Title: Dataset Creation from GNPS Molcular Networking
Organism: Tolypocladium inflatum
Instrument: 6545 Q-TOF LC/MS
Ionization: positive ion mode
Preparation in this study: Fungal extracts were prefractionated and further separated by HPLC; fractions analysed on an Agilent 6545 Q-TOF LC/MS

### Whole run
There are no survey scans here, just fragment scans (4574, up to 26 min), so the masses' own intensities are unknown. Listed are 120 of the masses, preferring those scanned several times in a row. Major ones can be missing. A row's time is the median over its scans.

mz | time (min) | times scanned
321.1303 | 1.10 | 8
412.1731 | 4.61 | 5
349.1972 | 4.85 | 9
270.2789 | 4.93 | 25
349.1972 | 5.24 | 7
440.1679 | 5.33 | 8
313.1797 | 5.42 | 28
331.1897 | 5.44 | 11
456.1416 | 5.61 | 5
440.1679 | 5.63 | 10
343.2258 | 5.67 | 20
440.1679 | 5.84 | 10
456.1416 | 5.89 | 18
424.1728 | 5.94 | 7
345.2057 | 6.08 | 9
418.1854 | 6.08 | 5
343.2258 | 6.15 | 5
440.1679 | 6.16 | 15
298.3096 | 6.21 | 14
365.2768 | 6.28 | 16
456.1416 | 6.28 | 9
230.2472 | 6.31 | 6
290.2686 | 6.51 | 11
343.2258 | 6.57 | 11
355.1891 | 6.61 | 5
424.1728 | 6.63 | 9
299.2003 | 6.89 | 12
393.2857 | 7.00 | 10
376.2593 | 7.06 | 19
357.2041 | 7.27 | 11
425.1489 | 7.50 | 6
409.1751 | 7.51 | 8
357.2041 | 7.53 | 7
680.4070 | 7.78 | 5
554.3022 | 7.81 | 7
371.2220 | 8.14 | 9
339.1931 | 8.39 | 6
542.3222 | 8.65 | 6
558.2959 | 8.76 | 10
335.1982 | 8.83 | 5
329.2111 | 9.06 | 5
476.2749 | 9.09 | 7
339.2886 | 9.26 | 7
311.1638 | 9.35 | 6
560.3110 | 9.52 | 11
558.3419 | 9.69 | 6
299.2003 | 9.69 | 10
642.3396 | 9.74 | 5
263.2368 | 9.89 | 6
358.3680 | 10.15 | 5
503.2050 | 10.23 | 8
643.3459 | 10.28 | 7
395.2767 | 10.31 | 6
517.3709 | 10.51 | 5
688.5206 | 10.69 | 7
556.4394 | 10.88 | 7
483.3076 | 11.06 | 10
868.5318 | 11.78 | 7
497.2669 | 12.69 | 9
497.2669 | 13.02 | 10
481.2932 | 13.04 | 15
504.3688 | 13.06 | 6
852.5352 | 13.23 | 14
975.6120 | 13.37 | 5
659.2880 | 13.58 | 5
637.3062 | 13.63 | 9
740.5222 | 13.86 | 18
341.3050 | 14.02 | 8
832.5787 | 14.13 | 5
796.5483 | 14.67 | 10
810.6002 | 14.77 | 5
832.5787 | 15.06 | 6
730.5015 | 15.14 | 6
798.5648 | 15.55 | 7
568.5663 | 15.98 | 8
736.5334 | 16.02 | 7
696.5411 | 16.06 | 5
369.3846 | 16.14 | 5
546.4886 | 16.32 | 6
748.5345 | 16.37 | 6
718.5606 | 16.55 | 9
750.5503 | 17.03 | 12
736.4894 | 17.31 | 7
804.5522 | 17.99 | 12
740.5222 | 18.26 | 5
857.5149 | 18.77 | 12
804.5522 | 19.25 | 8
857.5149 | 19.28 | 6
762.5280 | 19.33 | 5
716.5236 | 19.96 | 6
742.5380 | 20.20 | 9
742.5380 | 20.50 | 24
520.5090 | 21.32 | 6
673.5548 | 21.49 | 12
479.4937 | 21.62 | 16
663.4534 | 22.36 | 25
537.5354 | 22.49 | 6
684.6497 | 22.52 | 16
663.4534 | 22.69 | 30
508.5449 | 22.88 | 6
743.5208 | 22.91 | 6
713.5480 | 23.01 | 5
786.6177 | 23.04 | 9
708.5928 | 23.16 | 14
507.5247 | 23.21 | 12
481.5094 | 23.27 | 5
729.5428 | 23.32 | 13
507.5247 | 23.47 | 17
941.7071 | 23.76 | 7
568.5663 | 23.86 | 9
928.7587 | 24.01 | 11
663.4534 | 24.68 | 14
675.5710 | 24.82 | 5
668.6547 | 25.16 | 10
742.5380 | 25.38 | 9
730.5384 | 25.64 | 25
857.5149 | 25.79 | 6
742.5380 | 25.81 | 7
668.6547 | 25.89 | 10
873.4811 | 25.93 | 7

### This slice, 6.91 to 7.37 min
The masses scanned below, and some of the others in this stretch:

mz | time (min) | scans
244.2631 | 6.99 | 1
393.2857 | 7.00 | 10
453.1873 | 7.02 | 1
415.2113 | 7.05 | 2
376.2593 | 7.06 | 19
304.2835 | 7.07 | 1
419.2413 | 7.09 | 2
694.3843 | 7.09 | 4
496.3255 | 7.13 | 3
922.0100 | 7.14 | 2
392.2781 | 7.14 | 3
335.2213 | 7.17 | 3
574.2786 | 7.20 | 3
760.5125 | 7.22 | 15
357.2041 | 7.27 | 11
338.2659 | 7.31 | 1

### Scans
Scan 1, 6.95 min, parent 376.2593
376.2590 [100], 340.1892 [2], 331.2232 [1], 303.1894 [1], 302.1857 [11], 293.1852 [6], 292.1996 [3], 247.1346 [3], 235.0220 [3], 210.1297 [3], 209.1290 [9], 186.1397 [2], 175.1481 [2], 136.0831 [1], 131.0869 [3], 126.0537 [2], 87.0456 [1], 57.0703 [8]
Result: Likely CC(C)(C)C(=O)Nc1cc(NC(=O)C(C)(C)C)cc(NC(=O)C(C)(C)C)c1 (C21H33N3O3, [M+H]+). (p = 0.70).
Ranked candidates for C21H33N3O3 [M+H]+: CC(C)(C)C(=O)Nc1cc(NC(=O)C(C)(C)C)cc(NC(=O)C(C)(C)C)c1 (0.70); something else (0.30)
Assigned peaks: 376.2590 C21H34N3O3+ (precursor); 302.1857 C17H24N3O2+ loss of C4H10O; 293.1852 C16H25N2O3+ loss of C5H9N; 209.1290 C11H17N2O2+; 186.1397 C14H18+•; 175.1481 C13H19+; 57.0703 C4H9+ (piece *C(C)(C)C)

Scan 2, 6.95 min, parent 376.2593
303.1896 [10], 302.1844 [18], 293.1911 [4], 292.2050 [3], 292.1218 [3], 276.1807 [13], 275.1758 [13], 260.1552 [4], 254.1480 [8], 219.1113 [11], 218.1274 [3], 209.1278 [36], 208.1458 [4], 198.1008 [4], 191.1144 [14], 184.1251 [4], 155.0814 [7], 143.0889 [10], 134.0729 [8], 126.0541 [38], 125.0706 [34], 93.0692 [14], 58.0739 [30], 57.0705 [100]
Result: Likely CC(C)(C)C(=O)Nc1cc(NC(=O)C(C)(C)C)cc(NC(=O)C(C)(C)C)c1 (C21H33N3O3, [M+H]+). (p = 0.71). Likely class: Benzene and substituted derivatives.
Ranked candidates for C21H33N3O3 [M+H]+: CC(C)(C)C(=O)Nc1cc(NC(=O)C(C)(C)C)cc(NC(=O)C(C)(C)C)c1 (0.71); something else (0.29)
Assigned peaks: 275.1758 C16H23N2O2+ (piece *c1cc(NC(=O)C(C)(C)C)cc(NC(=O)C(C)(C)C)c1); 209.1278 C11H17N2O2+; 155.0814 C7H11N2O2+; 126.0541 C6H8NO2+; 125.0706 C6H9N2O+; 93.0692 C7H9+; 57.0705 C4H9+ (piece *C(C)(C)C)

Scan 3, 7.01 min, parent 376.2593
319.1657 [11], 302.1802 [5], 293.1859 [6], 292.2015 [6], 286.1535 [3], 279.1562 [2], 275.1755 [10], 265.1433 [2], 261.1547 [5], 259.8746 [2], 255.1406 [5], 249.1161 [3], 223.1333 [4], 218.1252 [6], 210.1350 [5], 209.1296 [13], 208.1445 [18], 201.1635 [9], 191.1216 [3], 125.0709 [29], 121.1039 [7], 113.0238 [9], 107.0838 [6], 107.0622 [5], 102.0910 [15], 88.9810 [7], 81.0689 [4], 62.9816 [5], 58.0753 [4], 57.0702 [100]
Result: Tentatively CC(C)(C)C(=O)Nc1cc(NC(=O)C(C)(C)C)cc(NC(=O)C(C)(C)C)c1 (C21H33N3O3, [M+H]+). A better scan would help confirm this. (p = 0.52).
Ranked candidates for C21H33N3O3 [M+H]+: CC(C)(C)C(=O)Nc1cc(NC(=O)C(C)(C)C)cc(NC(=O)C(C)(C)C)c1 (0.52); something else (0.48)
Assigned peaks: 293.1859 C16H25N2O3+ loss of C5H9N; 292.2015 C16H26N3O2+ loss of C5H8O; 275.1755 C16H23N2O2+; 208.1445 C11H18N3O+; 201.1635 C15H21+; 125.0709 C6H9N2O+; 113.0238 C5H5O3+; 102.0910 C5H12NO+; 57.0702 C4H9+

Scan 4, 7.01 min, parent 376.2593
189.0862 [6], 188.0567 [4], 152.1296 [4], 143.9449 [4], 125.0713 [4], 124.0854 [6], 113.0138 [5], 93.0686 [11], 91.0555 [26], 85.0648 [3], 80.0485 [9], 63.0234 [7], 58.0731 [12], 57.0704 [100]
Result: Tentatively CC(C)(C)C(=O)Nc1cc(NC(=O)C(C)(C)C)cc(NC(=O)C(C)(C)C)c1 (C21H33N3O3, [M+H]+). A better scan would help confirm this. (p = 0.52).
Ranked candidates for C21H33N3O3 [M+H]+: CC(C)(C)C(=O)Nc1cc(NC(=O)C(C)(C)C)cc(NC(=O)C(C)(C)C)c1 (0.52); something else (0.48)
Assigned peaks: 125.0713 C6H9N2O+; 63.0234 C5H3+; 57.0704 C4H9+

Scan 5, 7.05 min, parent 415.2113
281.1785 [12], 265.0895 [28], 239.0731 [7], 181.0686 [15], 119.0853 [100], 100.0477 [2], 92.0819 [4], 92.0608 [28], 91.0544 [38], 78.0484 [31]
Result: Tentative composition C24H31O6+. A better scan would help confirm this. (p = 0.81).
Assigned peaks: 119.0853 C9H11+; 91.0544 C7H7+

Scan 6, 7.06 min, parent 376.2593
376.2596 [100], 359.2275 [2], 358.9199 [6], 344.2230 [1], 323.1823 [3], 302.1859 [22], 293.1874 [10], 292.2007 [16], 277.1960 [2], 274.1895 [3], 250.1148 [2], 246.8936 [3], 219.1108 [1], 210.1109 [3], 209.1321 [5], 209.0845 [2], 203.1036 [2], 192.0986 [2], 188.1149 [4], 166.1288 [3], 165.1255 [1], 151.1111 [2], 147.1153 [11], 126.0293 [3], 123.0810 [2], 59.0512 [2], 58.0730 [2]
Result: Tentative composition C21H34N3O3+. A better scan would help confirm this.

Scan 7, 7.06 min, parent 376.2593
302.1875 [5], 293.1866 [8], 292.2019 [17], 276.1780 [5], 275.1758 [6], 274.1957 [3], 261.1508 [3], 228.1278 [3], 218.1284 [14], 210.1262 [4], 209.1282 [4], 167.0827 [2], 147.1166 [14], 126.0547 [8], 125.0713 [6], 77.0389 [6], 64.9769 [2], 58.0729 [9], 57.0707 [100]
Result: Likely CC(C)(C)C(=O)Nc1cc(NC(=O)C(C)(C)C)cc(NC(=O)C(C)(C)C)c1 (C21H33N3O3, [M+H]+). (p = 0.71).
Ranked candidates for C21H33N3O3 [M+H]+: CC(C)(C)C(=O)Nc1cc(NC(=O)C(C)(C)C)cc(NC(=O)C(C)(C)C)c1 (0.71); something else (0.29)
Assigned peaks: 293.1866 C16H25N2O3+ loss of C5H9N; 292.2019 C16H26N3O2+ (piece *Nc1cc(NC(=O)C(C)(C)C)cc(NC(=O)C(C)(C)C)c1); 275.1758 C16H23N2O2+ (piece *c1cc(NC(=O)C(C)(C)C)cc(NC(=O)C(C)(C)C)c1); 218.1284 C12H16N3O+; 209.1282 C11H17N2O2+; 147.1166 C11H15+; 126.0547 C6H8NO2+; 125.0713 C6H9N2O+; 77.0389 C6H5+ phenyl; 57.0707 C4H9+ (piece *C(C)(C)C)

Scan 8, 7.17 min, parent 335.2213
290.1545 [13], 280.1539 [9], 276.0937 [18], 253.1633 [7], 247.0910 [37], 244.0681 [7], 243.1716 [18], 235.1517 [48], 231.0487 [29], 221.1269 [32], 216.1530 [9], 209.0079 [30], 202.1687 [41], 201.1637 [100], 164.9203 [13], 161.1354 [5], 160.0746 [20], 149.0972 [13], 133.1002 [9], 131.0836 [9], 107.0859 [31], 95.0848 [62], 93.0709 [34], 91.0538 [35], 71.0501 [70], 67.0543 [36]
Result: Tentative composition C20H31O4+. (p = 0.60).
Assigned peaks: 201.1637 C15H21+; 149.0972 C10H13O+; 107.0859 C8H11+; 95.0848 C7H11+; 93.0709 C7H9+; 91.0538 C7H7+; 71.0501 C4H7O+; 67.0543 C5H7+

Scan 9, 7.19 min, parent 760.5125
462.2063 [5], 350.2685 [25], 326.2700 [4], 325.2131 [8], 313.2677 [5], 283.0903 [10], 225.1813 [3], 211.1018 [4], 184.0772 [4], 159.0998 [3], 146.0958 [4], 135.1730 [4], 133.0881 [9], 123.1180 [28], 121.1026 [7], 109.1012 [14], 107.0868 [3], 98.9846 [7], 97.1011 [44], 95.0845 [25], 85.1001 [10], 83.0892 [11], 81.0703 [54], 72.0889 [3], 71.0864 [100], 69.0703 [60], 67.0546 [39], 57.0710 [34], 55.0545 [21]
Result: Likely the lipid PS 34:2 (C40H74NO10P, [M+H]+). (p = 0.82).
Assigned peaks: 350.2685 C21H36NO3+; 326.2700 C19H36NO3+; 325.2131 C15H34O5P+; 109.1012 C8H13+; 98.9846 H4O4P+; 97.1011 C7H13+; 81.0703 C6H9+; 71.0864 C5H11+; 69.0703 C5H9+; 67.0546 C5H7+; 55.0545 C4H7+

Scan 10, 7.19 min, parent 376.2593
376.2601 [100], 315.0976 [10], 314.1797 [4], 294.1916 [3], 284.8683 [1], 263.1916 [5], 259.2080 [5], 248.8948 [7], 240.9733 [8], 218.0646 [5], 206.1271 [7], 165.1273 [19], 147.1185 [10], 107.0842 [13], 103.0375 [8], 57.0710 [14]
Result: Tentative composition C21H34N3O3+. A better scan would help confirm this.

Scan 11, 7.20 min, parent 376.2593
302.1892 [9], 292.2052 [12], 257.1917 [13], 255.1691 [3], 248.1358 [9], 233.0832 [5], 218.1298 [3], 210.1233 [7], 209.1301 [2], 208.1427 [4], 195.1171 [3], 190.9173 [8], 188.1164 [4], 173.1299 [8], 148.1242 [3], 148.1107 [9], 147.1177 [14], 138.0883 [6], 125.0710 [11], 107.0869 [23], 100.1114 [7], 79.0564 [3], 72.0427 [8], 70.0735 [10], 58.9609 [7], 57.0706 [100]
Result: Likely formula C21H33N3O3 ([M+H]+, ion C21H34N3O3+). A better scan would help confirm this. (p = 0.77).
Ranked candidates for C21H33N3O3 [M+H]+: CC(C)(C)C(=O)Nc1cc(NC(=O)C(C)(C)C)cc(NC(=O)C(C)(C)C)c1 (0.19); something else (0.81)
Assigned peaks: 210.1233 C10H16N3O2+; 147.1177 C11H15+; 138.0883 C3H12N3O3+; 125.0710 C6H9N2O+; 100.1114 C6H14N+; 57.0706 C4H9+

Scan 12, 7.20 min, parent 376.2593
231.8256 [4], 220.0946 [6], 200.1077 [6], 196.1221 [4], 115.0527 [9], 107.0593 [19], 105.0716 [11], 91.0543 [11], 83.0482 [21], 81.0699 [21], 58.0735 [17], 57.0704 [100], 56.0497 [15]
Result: Likely formula C21H33N3O3 ([M+H]+, ion C21H34N3O3+). A better scan would help confirm this. (p = 0.77).
Ranked candidates for C21H33N3O3 [M+H]+: CC(C)(C)C(=O)Nc1cc(NC(=O)C(C)(C)C)cc(NC(=O)C(C)(C)C)c1 (0.19); something else (0.81)
Assigned peaks: 200.1077 C13H14NO+; 91.0543 C7H7+; 81.0699 C6H9+; 57.0704 C4H9+; 56.0497 C3H6N+

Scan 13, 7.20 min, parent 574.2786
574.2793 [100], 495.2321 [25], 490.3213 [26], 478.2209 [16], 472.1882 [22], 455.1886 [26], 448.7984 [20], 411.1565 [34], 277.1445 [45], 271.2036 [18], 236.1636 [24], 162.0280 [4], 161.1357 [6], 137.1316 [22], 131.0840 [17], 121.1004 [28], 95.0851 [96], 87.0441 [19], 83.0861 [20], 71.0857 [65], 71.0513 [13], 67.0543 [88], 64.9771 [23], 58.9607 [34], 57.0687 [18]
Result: Low-mass fragments fit 95.0851 C7H11+, 87.0441 C4H7O2+, 71.0857 C5H11+, 67.0543 C5H7+.

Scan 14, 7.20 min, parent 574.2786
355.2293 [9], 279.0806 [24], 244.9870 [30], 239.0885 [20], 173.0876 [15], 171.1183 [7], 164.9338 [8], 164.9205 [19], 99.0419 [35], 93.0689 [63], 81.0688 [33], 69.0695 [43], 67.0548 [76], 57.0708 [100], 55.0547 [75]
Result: Low-mass fragments fit 69.0695 C5H9+, 55.0547 C4H7+.

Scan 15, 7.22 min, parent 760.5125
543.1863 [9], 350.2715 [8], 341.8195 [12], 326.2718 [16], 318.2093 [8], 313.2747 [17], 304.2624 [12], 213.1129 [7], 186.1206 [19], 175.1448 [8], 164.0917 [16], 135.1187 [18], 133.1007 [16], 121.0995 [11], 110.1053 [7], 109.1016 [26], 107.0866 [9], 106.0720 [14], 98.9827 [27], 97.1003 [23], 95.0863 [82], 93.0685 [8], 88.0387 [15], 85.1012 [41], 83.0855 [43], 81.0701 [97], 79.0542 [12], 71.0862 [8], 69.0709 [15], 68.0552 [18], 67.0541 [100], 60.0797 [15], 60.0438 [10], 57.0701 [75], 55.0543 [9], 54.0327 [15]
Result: Likely the lipid PS 34:2 (C40H74NO10P, [M+H]+). (p = 0.81).
Assigned peaks: 313.2747 C19H37O3+; 213.1129 C11H17O4+; 164.0917 C6H14NO4+; 133.1007 C10H13+; 109.1016 C8H13+; 97.1003 C7H13+; 95.0863 C7H11+; 88.0387 C3H6NO2+; 85.1012 C6H13+; 83.0855 C6H11+; 81.0701 C6H9+; 79.0542 C6H7+; 71.0862 C5H11+; 67.0541 C5H7+; 60.0438 C2H6NO+; 57.0701 C4H9+; 55.0543 C4H7+

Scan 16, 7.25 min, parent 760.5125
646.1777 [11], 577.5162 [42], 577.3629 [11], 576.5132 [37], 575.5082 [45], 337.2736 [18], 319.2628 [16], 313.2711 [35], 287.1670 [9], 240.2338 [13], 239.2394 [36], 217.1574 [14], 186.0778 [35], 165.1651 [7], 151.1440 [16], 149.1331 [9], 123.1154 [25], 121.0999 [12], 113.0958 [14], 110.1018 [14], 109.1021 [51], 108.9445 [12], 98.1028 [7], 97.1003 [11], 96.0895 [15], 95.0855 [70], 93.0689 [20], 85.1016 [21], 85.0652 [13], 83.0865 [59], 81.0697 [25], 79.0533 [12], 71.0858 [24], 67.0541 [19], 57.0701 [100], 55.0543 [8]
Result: Likely formula C40H74NO10P ([M+H]+, ion C40H75NO10P+). (p = 0.93). Likely class: Glycerophospholipids. A better scan would help confirm this.
Assigned peaks: 576.5132 C33H71NO4P+; 337.2736 C21H37O3+; 319.2628 C21H35O2+; 149.1331 C11H17+; 113.0958 C7H13O+; 109.1021 C8H13+; 97.1003 C7H13+; 95.0855 C7H11+; 85.1016 C6H13+; 85.0652 C5H9O+; 83.0865 C6H11+; 81.0697 C6H9+; 71.0858 C5H11+; 67.0541 C5H7+; 57.0701 C4H9+; 55.0543 C4H7+

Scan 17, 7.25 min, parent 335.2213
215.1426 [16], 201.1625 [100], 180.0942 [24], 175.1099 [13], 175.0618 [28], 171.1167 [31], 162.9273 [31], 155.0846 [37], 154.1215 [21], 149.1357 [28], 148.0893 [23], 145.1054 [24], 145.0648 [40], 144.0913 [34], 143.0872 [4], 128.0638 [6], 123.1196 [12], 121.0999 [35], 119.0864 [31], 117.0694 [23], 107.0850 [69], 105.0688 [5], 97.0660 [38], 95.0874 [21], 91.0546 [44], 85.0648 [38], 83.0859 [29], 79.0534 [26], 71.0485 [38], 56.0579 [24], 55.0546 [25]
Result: The ion is C20H31O4+. A better scan would help confirm this. (p = 0.94).
Ranked candidates for C20H30O4 [M+H]+: CC1C2=CC(=O)OC2(O)CC2C1CCC1C(C)(C)CCC(O)C21C (0.14); something else (0.86)
Assigned peaks: 215.1426 C15H19O+; 180.0942 C14H12+•; 171.1167 C13H15+; 155.0846 C12H11+; 148.0893 C10H12O+•; 145.0648 C10H9O+; 119.0864 C9H11+; 117.0694 C9H9+; 107.0850 C8H11+; 91.0546 C7H7+; 85.0648 C5H9O+; 83.0859 C6H11+; 79.0534 C6H7+; 71.0485 C4H7O+; 55.0546 C4H7+

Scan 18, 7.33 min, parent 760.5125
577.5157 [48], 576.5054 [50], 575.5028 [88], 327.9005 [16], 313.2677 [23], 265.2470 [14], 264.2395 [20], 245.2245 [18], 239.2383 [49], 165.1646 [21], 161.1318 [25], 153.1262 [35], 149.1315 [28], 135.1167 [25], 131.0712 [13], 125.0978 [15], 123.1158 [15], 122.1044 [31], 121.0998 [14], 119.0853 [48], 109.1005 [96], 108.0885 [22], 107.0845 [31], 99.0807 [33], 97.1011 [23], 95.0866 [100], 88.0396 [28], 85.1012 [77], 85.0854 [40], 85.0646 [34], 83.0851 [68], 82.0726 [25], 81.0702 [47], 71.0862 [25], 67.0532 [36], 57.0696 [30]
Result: Level 3: PS 34:2 | C40H74NO10P | [M+H]+.
Assigned peaks: 575.5028 C37H67O4+; 165.1646 C12H21+; 161.1318 C12H17+; 135.1167 C10H15+; 131.0712 C6H11O3+; 119.0853 C9H11+; 109.1005 C8H13+; 99.0807 C6H11O+; 97.1011 C7H13+; 88.0396 C3H6NO2+; 85.1012 C6H13+; 85.0646 C5H9O+; 83.0851 C6H11+; 81.0702 C6H9+; 71.0862 C5H11+; 57.0696 C4H9+

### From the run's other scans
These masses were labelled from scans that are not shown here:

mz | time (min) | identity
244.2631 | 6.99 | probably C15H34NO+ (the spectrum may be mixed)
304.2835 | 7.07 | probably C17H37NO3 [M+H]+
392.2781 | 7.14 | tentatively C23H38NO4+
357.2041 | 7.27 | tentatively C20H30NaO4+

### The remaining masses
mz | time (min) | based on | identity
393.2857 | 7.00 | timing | probably [M+NH4]+ of the molecule that gives 376.2593 (C21H33N3O3), usually a lab contaminant
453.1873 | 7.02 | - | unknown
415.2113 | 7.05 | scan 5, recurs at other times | tentatively C24H31O6+ (perhaps background, or a peak's tail)
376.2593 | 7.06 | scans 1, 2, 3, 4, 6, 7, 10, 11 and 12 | likely CC(C)(C)C(=O)Nc1cc(NC(=O)C(C)(C)C)cc(NC(=O)C(C)(C)C)c1, C21H33N3O3 [M+H]+, usually a lab contaminant
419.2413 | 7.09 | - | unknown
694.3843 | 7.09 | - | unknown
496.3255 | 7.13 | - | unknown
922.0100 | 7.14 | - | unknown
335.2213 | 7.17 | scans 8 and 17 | tentatively C20H31O4+
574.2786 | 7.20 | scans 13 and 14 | unknown
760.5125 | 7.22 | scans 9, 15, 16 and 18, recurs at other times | likely PS 34:2, C40H74NO10P [M+H]+ (perhaps background, or a peak's tail)
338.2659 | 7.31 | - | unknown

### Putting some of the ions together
- At 7.06 min, 2 masses probably come from one molecule, likely CC(C)(C)C(=O)Nc1cc(NC(=O)C(C)(C)C)cc(NC(=O)C(C)(C)C)c1 (C21H33N3O3), usually a lab contaminant: 376.2593 [M+H]+ and 393.2857 [M+NH4]+.